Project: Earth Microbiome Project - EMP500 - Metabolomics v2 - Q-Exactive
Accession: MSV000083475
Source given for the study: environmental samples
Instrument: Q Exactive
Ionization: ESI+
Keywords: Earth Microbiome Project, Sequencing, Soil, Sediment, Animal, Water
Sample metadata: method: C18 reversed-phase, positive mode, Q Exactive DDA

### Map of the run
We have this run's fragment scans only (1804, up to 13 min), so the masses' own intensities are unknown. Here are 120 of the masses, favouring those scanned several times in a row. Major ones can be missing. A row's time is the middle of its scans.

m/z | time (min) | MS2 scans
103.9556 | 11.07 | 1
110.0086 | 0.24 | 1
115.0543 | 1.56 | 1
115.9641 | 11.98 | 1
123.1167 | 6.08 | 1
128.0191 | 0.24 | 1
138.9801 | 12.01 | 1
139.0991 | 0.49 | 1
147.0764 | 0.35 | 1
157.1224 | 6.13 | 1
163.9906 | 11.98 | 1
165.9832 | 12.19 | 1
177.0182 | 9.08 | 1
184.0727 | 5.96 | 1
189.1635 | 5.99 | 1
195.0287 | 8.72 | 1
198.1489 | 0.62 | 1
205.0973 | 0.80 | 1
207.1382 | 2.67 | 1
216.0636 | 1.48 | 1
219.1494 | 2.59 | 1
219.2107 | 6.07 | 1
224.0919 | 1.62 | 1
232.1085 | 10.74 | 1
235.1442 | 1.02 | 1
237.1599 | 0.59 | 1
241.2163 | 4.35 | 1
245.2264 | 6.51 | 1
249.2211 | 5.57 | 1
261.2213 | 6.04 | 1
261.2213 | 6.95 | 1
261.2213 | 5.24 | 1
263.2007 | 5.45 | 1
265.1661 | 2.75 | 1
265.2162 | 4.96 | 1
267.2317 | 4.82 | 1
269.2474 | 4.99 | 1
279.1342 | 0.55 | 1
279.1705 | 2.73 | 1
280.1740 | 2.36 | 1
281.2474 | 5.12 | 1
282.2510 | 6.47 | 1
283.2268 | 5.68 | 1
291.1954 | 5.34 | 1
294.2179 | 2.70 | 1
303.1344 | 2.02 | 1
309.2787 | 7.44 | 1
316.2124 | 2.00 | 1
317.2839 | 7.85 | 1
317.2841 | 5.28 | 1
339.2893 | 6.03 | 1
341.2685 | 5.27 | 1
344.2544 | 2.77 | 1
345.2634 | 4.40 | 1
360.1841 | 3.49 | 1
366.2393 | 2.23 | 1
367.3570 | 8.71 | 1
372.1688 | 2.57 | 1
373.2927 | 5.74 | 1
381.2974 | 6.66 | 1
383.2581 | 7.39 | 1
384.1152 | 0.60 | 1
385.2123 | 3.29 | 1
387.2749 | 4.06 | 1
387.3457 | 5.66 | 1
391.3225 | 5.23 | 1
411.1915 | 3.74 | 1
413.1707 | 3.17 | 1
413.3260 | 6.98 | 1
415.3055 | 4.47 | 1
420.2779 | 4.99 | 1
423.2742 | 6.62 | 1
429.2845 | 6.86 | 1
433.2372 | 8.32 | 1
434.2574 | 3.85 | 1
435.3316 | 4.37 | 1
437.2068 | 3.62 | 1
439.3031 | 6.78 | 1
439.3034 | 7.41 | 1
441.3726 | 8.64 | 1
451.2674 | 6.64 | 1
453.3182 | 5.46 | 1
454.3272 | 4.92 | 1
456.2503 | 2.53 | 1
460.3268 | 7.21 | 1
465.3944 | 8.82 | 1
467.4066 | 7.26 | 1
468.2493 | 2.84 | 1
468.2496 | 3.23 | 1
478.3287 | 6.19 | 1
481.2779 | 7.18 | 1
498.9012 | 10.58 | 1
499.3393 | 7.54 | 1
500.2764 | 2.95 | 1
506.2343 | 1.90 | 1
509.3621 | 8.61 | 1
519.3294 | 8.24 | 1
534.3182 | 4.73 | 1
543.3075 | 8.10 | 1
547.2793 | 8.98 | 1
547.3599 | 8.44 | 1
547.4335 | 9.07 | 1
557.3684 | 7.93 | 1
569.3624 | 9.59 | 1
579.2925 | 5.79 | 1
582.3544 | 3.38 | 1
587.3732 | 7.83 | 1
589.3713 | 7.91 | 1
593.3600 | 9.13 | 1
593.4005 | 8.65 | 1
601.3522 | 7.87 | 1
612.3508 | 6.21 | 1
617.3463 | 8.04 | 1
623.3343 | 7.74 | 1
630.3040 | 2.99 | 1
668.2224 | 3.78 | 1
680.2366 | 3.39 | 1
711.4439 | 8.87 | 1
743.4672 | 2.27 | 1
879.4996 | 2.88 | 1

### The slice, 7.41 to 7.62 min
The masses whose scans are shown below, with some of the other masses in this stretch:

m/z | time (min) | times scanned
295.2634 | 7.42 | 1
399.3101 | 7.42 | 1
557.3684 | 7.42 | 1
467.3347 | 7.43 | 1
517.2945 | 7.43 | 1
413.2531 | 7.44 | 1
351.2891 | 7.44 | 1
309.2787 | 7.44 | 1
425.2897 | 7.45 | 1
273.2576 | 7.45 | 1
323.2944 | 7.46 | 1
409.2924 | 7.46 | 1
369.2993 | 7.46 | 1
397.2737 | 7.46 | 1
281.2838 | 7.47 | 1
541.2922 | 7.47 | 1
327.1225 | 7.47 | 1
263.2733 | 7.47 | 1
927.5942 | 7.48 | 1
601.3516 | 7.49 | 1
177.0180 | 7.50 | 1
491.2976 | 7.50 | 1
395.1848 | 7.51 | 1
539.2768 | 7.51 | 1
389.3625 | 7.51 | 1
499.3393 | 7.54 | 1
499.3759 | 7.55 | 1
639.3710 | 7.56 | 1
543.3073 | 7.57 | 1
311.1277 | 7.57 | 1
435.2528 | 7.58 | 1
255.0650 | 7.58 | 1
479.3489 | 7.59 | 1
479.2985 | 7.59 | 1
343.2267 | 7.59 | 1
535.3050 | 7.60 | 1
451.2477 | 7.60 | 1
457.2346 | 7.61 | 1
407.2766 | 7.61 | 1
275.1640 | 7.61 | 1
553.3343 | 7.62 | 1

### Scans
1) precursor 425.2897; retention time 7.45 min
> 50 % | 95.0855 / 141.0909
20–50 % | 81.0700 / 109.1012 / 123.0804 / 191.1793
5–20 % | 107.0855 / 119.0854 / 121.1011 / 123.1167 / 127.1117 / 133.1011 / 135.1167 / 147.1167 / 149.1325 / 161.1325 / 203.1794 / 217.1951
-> The ion is C24H41O6+. (p = 0.98). Class: Prenol lipids.
Fragment ions: m/z 217.1951 C16H25+ | m/z 203.1794 C15H23+ | m/z 191.1793 C14H23+ | m/z 161.1325 C12H17+ | m/z 149.1325 C11H17+ | m/z 147.1167 C11H15+ | m/z 141.0909 C8H13O2+ | m/z 133.1011 C10H13+ | m/z 127.1117 C8H15O+ | m/z 123.1167 C9H15+ | m/z 123.0804 C8H11O+ | m/z 119.0854 C9H11+ | m/z 109.1012 C8H13+ | m/z 107.0855 C8H11+ | m/z 95.0855 C7H11+ | m/z 81.0700 C6H9+

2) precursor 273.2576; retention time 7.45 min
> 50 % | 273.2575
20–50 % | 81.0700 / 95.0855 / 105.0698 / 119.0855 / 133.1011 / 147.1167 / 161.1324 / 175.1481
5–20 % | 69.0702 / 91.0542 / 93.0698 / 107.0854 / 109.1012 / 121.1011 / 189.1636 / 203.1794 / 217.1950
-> The ion is C20H33+. (p = 1.00).
Fragment ions: m/z 273.2575 C20H33+ (precursor) | m/z 217.1950 C16H25+ (loss of C4H8) | m/z 203.1794 C15H23+ (loss of C5H10) | m/z 189.1636 C14H21+ (loss of C6H12) | m/z 175.1481 C13H19+ (loss of C7H14) | m/z 161.1324 C12H17+ (loss of C8H16) | m/z 147.1167 C11H15+ (loss of C9H18) | m/z 133.1011 C10H13+ (loss of C10H20) | m/z 119.0855 C9H11+ (loss of C11H22) | m/z 109.1012 C8H13+ (loss of C12H20) | m/z 107.0854 C8H11+ (loss of C12H22) | m/z 105.0698 C8H9+ (loss of C12H24) | m/z 95.0855 C7H11+ (loss of C13H22) | m/z 93.0698 C7H9+ (loss of C13H24) | m/z 91.0542 C7H7+ (loss of C13H26) | m/z 81.0700 C6H9+ (loss of C14H24) | m/z 69.0702 C5H9+

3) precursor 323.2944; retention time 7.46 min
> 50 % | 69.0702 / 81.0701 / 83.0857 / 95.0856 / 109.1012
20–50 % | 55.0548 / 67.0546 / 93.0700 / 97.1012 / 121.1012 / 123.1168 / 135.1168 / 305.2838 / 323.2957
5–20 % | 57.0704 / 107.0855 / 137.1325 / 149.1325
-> The ion is C21H39O2+. (p = 1.00). Class: Fatty Acyls.
Fragment ions: m/z 323.2957 C21H39O2+ (precursor) | m/z 305.2838 C21H37O+ (loss of H2O) | m/z 149.1325 C11H17+ (loss of C10H22O2) | m/z 137.1325 C10H17+ (loss of C11H22O2) | m/z 123.1168 C9H15+ | m/z 109.1012 C8H13+ | m/z 107.0855 C8H11+ | m/z 97.1012 C7H13+ | m/z 95.0856 C7H11+ | m/z 93.0700 C7H9+ | m/z 83.0857 C6H11+ | m/z 81.0701 C6H9+ | m/z 69.0702 C5H9+ | m/z 67.0546 C5H7+ | m/z 57.0704 C4H9+ | m/z 55.0548 C4H7+

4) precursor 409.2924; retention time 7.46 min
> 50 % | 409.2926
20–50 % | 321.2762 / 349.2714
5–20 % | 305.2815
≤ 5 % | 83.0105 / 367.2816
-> Tentative composition C22H42NaO5+. (p = 0.83).
Fragment ions: m/z 409.2926 C22H42NaO5+ (precursor) | m/z 367.2816 C20H40NaO4+ (loss of C2H2O) | m/z 349.2714 C20H38NaO3+ (loss of C2H4O2) | m/z 321.2762 C19H38NaO2+ (loss of C3H4O3) | m/z 305.2815 C19H38NaO+ (loss of C3H4O4)

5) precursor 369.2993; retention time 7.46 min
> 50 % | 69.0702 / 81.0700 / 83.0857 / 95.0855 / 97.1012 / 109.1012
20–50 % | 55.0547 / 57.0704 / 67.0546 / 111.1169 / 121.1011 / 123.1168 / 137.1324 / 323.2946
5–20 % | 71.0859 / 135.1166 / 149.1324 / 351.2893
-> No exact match. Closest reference: MG 18:1 ([M+H-H2O]+ 339.2894), shifted by +30.0106 (+CH2O). 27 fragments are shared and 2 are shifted. That gives C22H41O4+. Treat the relationship as a lead only.
Fragment ions: m/z 351.2893 C22H39O3+ (loss of H2O) | m/z 149.1324 C11H17+ | m/z 137.1324 C10H17+ | m/z 123.1168 C9H15+ | m/z 111.1169 C8H15+ | m/z 109.1012 C8H13+ | m/z 97.1012 C7H13+ | m/z 95.0855 C7H11+ | m/z 83.0857 C6H11+ | m/z 81.0700 C6H9+ | m/z 71.0859 C5H11+ | m/z 69.0702 C5H9+ | m/z 67.0546 C5H7+ | m/z 57.0704 C4H9+ | m/z 55.0547 C4H7+

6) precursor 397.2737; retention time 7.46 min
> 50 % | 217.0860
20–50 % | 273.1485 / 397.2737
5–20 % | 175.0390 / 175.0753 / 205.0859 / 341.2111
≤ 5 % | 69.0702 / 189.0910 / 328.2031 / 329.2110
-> The ion is C26H37O3+. (p = 1.00).
Fragment ions: m/z 397.2737 C26H37O3+ (precursor) | m/z 341.2111 C22H29O3+ (loss of C4H8) | m/z 273.1485 C17H21O3+ (loss of C9H16) | m/z 217.0860 C13H13O3+ (loss of C13H24) | m/z 205.0859 C12H13O3+ (loss of C14H24) | m/z 175.0753 C11H11O2+ | m/z 175.0390 C10H7O3+ | m/z 69.0702 C5H9+

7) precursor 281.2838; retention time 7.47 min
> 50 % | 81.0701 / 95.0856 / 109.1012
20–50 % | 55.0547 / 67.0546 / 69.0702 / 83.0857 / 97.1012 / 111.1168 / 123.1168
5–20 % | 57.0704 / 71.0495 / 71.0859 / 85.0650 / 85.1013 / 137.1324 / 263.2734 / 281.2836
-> The ion is C19H37O+. (p = 1.00).
Fragment ions: m/z 281.2836 C19H37O+ (precursor) | m/z 263.2734 C19H35+ (loss of H2O) | m/z 137.1324 C10H17+ (loss of C9H20O) | m/z 123.1168 C9H15+ (loss of C10H22O) | m/z 111.1168 C8H15+ (loss of C11H22O) | m/z 109.1012 C8H13+ (loss of C11H24O) | m/z 97.1012 C7H13+ (loss of C12H24O) | m/z 95.0856 C7H11+ (loss of C12H26O) | m/z 85.1013 C6H13+ (loss of C13H24O) | m/z 85.0650 C5H9O+ (loss of C14H28) | m/z 83.0857 C6H11+ (loss of C13H26O) | m/z 81.0701 C6H9+ | m/z 71.0859 C5H11+ | m/z 71.0495 C4H7O+ | m/z 69.0702 C5H9+ | m/z 67.0546 C5H7+ | m/z 57.0704 C4H9+ | m/z 55.0547 C4H7+

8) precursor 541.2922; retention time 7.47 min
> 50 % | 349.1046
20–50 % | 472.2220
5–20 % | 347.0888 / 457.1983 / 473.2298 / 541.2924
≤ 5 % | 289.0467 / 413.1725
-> Precursor loses C5H8 to 473.2298. Tentative formulas, best first: C28H46O8P+, score 0.53; C33H42NaO5+, score 0.11. The first would be C28H45O8P as [M+H]+. Assuming C28H46O8P+: assigned product ions: 473.2298 C23H38O8P+, 457.1983 C22H34O8P+, 349.1046 C14H22O8P+, 347.0888 C14H20O8P+.

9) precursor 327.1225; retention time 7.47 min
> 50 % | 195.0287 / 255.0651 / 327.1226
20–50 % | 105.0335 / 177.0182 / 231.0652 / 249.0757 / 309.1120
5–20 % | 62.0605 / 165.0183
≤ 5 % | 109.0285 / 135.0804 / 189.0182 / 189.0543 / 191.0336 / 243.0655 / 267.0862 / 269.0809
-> The ion is C19H19O5+. (p = 0.98).
Fragment ions: m/z 327.1226 C19H19O5+ (precursor) | m/z 309.1120 C19H17O4+ (loss of H2O) | m/z 255.0651 C15H11O4+ (loss of C4H8O) | m/z 249.0757 C13H13O5+ (loss of C6H6) | m/z 231.0652 C13H11O4+ (loss of C6H8O) | m/z 195.0287 C9H7O5+ (loss of C10H12) | m/z 191.0336 C10H7O4+ (loss of C9H12O) | m/z 177.0182 C9H5O4+ (loss of C10H14O) | m/z 165.0183 C8H5O4+ (loss of C11H14O) | m/z 135.0804 C9H11O+ (loss of C10H8O4) | m/z 105.0335 C7H5O+

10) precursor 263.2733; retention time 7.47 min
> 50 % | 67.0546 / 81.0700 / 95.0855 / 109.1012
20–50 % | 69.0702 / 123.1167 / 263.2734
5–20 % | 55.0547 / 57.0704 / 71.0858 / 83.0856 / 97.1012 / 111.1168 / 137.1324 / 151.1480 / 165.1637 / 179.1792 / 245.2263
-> The ion is C19H35+. (p = 0.99).
Fragment ions: m/z 263.2734 C19H35+ (precursor) | m/z 179.1792 C13H23+ (loss of C6H12) | m/z 165.1637 C12H21+ (loss of C7H14) | m/z 151.1480 C11H19+ (loss of C8H16) | m/z 137.1324 C10H17+ (loss of C9H18) | m/z 123.1167 C9H15+ (loss of C10H20) | m/z 111.1168 C8H15+ (loss of C11H20) | m/z 109.1012 C8H13+ (loss of C11H22) | m/z 97.1012 C7H13+ (loss of C12H22) | m/z 95.0855 C7H11+ (loss of C12H24) | m/z 83.0856 C6H11+ (loss of C13H24) | m/z 81.0700 C6H9+ (loss of C13H26) | m/z 71.0858 C5H11+ (loss of C14H24) | m/z 69.0702 C5H9+ (loss of C14H26) | m/z 67.0546 C5H7+ (loss of C14H28) | m/z 57.0704 C4H9+ | m/z 55.0547 C4H7+

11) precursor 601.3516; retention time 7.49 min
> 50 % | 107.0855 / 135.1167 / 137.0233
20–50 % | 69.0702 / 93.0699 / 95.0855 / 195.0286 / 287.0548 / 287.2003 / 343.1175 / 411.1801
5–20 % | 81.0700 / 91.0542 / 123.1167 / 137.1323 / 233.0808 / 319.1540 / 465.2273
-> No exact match. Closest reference: 30-epicambogin, CC(C)=CCC1CC23CC(CC=C(C)C)C(C)(C)C(CC=C(C)C)(C(=O)C(C(=O)c4ccc(O)c(O)c4)=C2OC1(C)C)C3=O ([M+H-H2O]+ 585.3575), shifted by +15.9949 (+O). (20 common, 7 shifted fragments) That gives C38H49O6+. Most simply an extra oxygen (hydroxylated or oxidized form), position undetermined. Treat the relationship as a lead only.
Fragment ions: m/z 465.2273 C28H33O6+ (loss of C10H16) | m/z 411.1801 C24H27O6+ (loss of C14H22) | m/z 343.1175 C19H19O6+ | m/z 287.2003 C19H27O2+ | m/z 287.0548 C15H11O6+ | m/z 195.0286 C9H7O5+ | m/z 137.1323 C10H17+ | m/z 137.0233 C7H5O3+ | m/z 123.1167 C9H15+ | m/z 107.0855 C8H11+ | m/z 95.0855 C7H11+ | m/z 93.0699 C7H9+ | m/z 91.0542 C7H7+ | m/z 81.0700 C6H9+ | m/z 69.0702 C5H9+

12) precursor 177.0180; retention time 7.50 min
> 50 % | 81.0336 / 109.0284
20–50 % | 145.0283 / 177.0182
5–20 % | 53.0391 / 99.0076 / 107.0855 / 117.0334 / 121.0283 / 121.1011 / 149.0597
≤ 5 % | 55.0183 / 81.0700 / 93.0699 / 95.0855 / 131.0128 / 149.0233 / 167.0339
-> The ion is C9H5O4+. (p = 0.99).
Fragment ions: m/z 177.0182 C9H5O4+ (precursor) | m/z 149.0233 C8H5O3+ (loss of CO) | m/z 121.0283 C7H5O2+ (loss of C2O2)

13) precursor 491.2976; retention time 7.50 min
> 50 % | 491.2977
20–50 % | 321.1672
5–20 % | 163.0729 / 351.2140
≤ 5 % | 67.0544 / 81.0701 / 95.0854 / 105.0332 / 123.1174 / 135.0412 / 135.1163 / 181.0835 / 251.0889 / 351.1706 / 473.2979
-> Tentative composition C26H44NaO7+. A better scan would help confirm this. (p = 0.79).
Fragment ions: m/z 491.2977 C26H44NaO7+ (precursor) | m/z 351.2140 C18H32NaO5+ (loss of C8H12O2) | m/z 321.1672 C16H26NaO5+ (loss of C10H18O2) | m/z 251.0889 C11H16NaO5+ | m/z 181.0835 C8H14NaO3+ | m/z 163.0729 C8H12NaO2+ | m/z 135.0412 C6H8NaO2+ | m/z 105.0332 C7H5O+ | m/z 95.0854 C7H11+ | m/z 81.0701 C6H9+

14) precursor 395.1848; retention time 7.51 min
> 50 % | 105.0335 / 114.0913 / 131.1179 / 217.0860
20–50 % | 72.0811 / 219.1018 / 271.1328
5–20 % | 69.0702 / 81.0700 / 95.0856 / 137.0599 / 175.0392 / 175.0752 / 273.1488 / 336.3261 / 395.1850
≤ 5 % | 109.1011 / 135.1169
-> Tentative composition C24H27O5+.

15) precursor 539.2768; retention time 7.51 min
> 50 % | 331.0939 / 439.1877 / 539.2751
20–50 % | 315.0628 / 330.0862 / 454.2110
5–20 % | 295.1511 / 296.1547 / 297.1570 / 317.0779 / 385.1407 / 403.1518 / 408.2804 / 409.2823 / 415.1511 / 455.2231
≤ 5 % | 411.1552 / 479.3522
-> Tentative composition C33H40NaO5+. Another ion of the same compound would help confirm this. (p = 0.85).
Fragment ions: m/z 539.2751 C33H40NaO5+ (precursor) | m/z 455.2231 C30H31O4+ | m/z 454.2110 C28H31NaO4+• | m/z 439.1877 C27H28NaO4+ (loss of C6H12O) | m/z 415.1511 C24H24NaO5+ (loss of C9H16) | m/z 403.1518 C23H24NaO5+ (loss of C10H16) | m/z 385.1407 C23H22NaO4+ (loss of C10H18O) | m/z 331.0939 C19H16NaO4+ | m/z 330.0862 C19H15NaO4+• | m/z 317.0779 C18H14NaO4+ | m/z 315.0628 C18H12NaO4+ | m/z 295.1511 C14H24NaO5+

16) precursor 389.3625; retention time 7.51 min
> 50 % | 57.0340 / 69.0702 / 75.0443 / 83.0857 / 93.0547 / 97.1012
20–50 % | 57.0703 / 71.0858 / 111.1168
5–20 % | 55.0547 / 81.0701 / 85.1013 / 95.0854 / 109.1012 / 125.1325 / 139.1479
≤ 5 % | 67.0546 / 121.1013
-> Ion C23H49O4+, likely [M+H]+ of C23H48O4; structure open. (p = 0.99).
Fragment ions: m/z 139.1479 C10H19+ | m/z 125.1325 C9H17+ | m/z 111.1168 C8H15+ | m/z 109.1012 C8H13+ | m/z 97.1012 C7H13+ | m/z 95.0854 C7H11+ | m/z 93.0547 C3H9O3+ | m/z 85.1013 C6H13+ | m/z 83.0857 C6H11+ | m/z 81.0701 C6H9+ | m/z 75.0443 C3H7O2+ | m/z 71.0858 C5H11+ | m/z 69.0702 C5H9+ | m/z 67.0546 C5H7+ | m/z 57.0703 C4H9+ | m/z 57.0340 C3H5O+ | m/z 55.0547 C4H7+
Candidates for C23H48O4 [M+H]+, with the chance of each: 1-O-(2R-hydroxy-eicosanyl)-glycerol, CCCCCCCCCCCCCCCCCCC(O)COCC(O)CO 18% | none of these 82%

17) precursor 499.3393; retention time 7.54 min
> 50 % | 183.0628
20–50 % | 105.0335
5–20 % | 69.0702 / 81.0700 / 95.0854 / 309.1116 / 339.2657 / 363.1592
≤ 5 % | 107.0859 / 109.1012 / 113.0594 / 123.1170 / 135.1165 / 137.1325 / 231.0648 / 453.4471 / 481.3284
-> Ion C29H48NaO5+, likely [M+Na]+ of C29H48O5; structure open. A better scan would help confirm this. (p = 0.71).
Fragment ions: m/z 339.2657 C22H36NaO+ (loss of C7H12O4) | m/z 183.0628 C7H12NaO4+ | m/z 105.0335 C7H5O+ | m/z 95.0854 C7H11+ | m/z 81.0700 C6H9+ | m/z 69.0702 C5H9+

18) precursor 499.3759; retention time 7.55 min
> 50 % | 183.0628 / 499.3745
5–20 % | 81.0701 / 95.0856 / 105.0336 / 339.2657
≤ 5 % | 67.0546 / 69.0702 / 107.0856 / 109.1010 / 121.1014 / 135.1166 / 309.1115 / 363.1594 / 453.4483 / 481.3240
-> Small ions: 95.0856 C7H11+, 81.0701 C6H9+. Tentative formulas, best first: C30H52NaO4+, score 0.10.

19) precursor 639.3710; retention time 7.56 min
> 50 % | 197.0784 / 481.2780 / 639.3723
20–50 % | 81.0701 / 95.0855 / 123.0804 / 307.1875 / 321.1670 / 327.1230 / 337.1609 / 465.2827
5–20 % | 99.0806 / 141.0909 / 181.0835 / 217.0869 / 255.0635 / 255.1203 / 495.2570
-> Small ions: 141.0909 C8H13O2+, 123.0804 C8H11O+, 99.0806 C6H11O+, 95.0855 C7H11+, 81.0701 C6H9+.

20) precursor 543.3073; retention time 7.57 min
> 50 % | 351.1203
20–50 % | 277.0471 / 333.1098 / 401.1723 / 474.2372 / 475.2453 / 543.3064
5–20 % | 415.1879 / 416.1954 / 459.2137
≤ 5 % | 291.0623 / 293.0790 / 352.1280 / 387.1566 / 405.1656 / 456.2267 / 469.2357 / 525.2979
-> Precursor loses C5H8 to 475.2453. Tentative formulas, best first: C28H48O8P+, score 0.71; C33H44NaO5+, score 0.12. The first would be C28H47O8P as [M+H]+. Assuming C28H48O8P+: fragments: 475.2453 C23H40O8P+, 459.2137 C22H36O8P+, 415.1879 C20H32O7P+, 401.1723 C19H30O7P+, 351.1203 C14H24O8P+, 333.1098 C14H22O7P+, 277.0471 C10H14O7P+.

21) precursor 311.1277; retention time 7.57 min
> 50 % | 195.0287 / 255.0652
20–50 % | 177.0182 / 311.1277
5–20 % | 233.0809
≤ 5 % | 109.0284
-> Tentative composition C19H19O4+. May be an in-source fragment. (p = 0.52).
Fragment ions: m/z 311.1277 C19H19O4+ (precursor) | m/z 255.0652 C15H11O4+ (loss of C4H8) | m/z 233.0809 C13H13O4+ (loss of C6H6) | m/z 177.0182 C9H5O4+ (loss of C10H14)

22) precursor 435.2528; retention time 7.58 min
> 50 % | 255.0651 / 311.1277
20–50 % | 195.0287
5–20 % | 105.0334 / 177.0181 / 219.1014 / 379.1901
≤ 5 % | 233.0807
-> Ion C28H35O4+, likely [M+H]+ of C28H34O4; structure open. (p = 0.72). Class: Benzene and substituted derivatives.
Fragment ions: m/z 379.1901 C24H27O4+ (loss of C4H8) | m/z 311.1277 C19H19O4+ (loss of C9H16) | m/z 255.0651 C15H11O4+ (loss of C13H24) | m/z 219.1014 C13H15O3+ | m/z 177.0181 C9H5O4+ | m/z 105.0334 C7H5O+

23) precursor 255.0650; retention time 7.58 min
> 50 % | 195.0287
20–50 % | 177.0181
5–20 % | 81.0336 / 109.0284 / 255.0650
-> Tentative composition C15H11O4+. May be an in-source fragment. Some main peaks are unassigned, so the spectrum may be mixed.

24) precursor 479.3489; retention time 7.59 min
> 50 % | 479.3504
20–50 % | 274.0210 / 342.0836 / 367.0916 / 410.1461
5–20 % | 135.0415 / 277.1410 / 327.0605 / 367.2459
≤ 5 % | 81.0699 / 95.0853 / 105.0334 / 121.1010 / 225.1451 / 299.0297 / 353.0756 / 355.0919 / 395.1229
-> Small ions: 95.0853 C7H11+, 81.0699 C6H9+.

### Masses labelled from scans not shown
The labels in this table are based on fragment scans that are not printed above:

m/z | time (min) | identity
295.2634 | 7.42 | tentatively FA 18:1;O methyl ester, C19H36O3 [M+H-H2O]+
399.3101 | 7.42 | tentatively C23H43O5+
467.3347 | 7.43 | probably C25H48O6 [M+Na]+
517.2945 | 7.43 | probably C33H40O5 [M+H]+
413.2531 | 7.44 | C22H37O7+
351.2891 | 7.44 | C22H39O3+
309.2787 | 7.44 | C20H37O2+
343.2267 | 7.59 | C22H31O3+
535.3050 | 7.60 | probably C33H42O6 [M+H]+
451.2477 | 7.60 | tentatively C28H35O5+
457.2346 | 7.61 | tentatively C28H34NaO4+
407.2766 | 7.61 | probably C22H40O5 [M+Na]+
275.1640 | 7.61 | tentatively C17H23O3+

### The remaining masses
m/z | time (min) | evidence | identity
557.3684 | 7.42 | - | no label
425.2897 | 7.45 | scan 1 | C24H41O6+
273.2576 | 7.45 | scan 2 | C20H33+
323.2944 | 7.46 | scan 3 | C21H39O2+
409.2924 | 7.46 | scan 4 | tentatively C22H42NaO5+
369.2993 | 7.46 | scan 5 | C22H41O4+
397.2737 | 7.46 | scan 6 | C26H37O3+
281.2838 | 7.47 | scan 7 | C19H37O+
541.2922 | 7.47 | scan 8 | no label
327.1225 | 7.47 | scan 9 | C19H19O5+
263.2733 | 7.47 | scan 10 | C19H35+
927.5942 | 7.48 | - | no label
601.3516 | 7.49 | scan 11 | C38H49O6+
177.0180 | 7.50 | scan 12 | C9H5O4+
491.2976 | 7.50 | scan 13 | tentatively C26H44NaO7+
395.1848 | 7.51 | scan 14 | tentatively C24H27O5+
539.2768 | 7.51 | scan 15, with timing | probably [M+Na]+ of the molecule that gives 517.2945 (C33H40O5)
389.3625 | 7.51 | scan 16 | probably C23H48O4 [M+H]+
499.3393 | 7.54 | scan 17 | probably C29H48O5 [M+Na]+
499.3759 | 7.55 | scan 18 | no label
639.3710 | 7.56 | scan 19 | no label
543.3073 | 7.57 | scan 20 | no label
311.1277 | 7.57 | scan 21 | tentatively C19H19O4+
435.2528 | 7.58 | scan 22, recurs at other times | probably C28H34O4 [M+H]+ (perhaps background, or a peak's tail)
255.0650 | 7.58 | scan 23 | tentatively C15H11O4+ (the spectrum may be mixed)
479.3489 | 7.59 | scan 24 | no label
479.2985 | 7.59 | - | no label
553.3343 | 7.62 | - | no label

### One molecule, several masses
- At 7.43 min, 2 masses probably come from one molecule, C33H40O5: 517.2945 [M+H]+ and 539.2768 [M+Na]+.